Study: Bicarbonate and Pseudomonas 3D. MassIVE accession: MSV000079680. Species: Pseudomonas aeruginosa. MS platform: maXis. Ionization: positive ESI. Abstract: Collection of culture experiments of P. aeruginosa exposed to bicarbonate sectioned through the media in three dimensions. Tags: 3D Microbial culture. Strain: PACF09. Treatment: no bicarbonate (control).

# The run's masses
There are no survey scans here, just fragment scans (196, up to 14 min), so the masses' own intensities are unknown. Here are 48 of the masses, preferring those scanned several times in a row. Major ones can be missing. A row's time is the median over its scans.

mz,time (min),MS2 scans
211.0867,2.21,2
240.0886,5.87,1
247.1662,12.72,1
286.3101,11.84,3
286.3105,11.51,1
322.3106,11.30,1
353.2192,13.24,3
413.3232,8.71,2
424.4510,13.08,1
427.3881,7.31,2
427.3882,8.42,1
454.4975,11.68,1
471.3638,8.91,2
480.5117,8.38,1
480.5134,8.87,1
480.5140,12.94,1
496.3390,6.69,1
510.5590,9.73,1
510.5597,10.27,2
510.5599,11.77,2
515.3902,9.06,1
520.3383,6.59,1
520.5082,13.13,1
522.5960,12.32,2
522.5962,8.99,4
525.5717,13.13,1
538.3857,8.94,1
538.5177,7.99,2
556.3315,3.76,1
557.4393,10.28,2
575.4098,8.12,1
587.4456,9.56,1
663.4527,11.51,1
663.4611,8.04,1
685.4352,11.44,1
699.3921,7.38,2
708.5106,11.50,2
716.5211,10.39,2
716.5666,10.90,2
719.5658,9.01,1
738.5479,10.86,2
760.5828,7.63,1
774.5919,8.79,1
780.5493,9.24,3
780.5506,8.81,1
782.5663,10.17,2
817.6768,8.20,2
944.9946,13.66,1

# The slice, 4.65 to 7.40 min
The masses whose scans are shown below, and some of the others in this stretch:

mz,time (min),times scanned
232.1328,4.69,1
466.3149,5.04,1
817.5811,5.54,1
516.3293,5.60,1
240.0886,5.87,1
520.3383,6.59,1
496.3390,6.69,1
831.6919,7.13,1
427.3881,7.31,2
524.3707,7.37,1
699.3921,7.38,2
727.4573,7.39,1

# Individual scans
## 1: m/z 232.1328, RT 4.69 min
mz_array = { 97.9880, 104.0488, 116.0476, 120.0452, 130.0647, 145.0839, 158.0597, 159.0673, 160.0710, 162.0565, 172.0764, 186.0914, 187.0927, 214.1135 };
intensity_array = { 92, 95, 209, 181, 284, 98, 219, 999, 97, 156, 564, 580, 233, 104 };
Likely formula C14H17NO2 ([M+H]+, ion C14H18NO2+). (p = 0.97). Class: Quinolines and derivatives.
Peaks: 186.0914 = C12H12NO+ (loss of C2H6O); 172.0764 = C11H10NO+ (loss of C3H8O); 159.0673 = C10H9NO+•; 158.0597 = C10H8NO+ (loss of C4H10O); 130.0647 = C9H8N+ (loss of C5H10O2); 120.0452 = C7H6NO+ (loss of C7H12O); 104.0488 = C7H6N+ (loss of C7H12O2)
Structure candidates for C14H17NO2 [M+H]+, most likely first: 1-hydroxy-2-pentylquinolin-4-one, CCCCCc1cc(=O)c2ccccc2n1O, p=0.47; other, p=0.53

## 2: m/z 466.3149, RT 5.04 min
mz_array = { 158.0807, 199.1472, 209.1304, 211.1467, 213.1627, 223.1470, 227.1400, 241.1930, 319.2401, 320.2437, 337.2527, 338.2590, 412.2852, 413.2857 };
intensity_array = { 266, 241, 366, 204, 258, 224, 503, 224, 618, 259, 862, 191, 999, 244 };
Tentative: glycocholic acid (C26H43NO6, [M+H]+), CC(CCC(=O)NCC(=O)O)C1CCC2C3C(O)CC4CC(O)CCC4(C)C3CC(O)C12C, or a close isomer.
Peaks: 412.2852 = C26H38NO3+ (loss of 3 H2O); 337.2527 = C24H33O+; 319.2401 = C24H31+; 241.1930 = C18H25+; 223.1470 = C17H19+; 213.1627 = C16H21+; 211.1467 = C16H19+; 199.1472 = C15H19+; 158.0807 = C7H12NO3+

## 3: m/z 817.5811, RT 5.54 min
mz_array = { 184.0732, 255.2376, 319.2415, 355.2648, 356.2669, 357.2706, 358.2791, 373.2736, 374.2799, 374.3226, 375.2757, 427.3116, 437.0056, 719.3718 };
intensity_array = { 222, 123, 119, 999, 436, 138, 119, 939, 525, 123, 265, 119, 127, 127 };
Composition C48H81O10+; not identified further. (p = 0.97).
Peaks: 375.2757 = C20H39O6+; 374.2799 = C24H38O3+•; 373.2736 = C24H37O3+; 355.2648 = C24H35O2+; 319.2415 = C24H31+

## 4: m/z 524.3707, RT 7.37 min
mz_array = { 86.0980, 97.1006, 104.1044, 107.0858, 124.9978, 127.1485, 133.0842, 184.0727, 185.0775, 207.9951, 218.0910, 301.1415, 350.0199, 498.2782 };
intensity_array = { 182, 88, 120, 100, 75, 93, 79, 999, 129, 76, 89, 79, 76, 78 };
Composition C26H55NO7P+; not identified further. (p = 0.99).
Peaks: 301.1415 = C11H26O7P+; 184.0727 = C5H15NO4P+; 127.1485 = C9H19+; 107.0858 = C8H11+; 97.1006 = C7H13+

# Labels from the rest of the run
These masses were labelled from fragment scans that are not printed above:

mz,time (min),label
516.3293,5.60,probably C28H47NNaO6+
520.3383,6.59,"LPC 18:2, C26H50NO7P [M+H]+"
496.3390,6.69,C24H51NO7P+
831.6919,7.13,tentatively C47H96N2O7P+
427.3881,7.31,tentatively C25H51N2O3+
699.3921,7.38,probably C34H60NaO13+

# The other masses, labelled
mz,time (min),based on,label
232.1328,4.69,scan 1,probably C14H17NO2 [M+H]+
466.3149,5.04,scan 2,"tentatively glycocholic acid or an isomer, C26H43NO6 [M+H]+"
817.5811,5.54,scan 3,C48H81O10+
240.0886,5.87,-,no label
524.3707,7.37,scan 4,C26H55NO7P+
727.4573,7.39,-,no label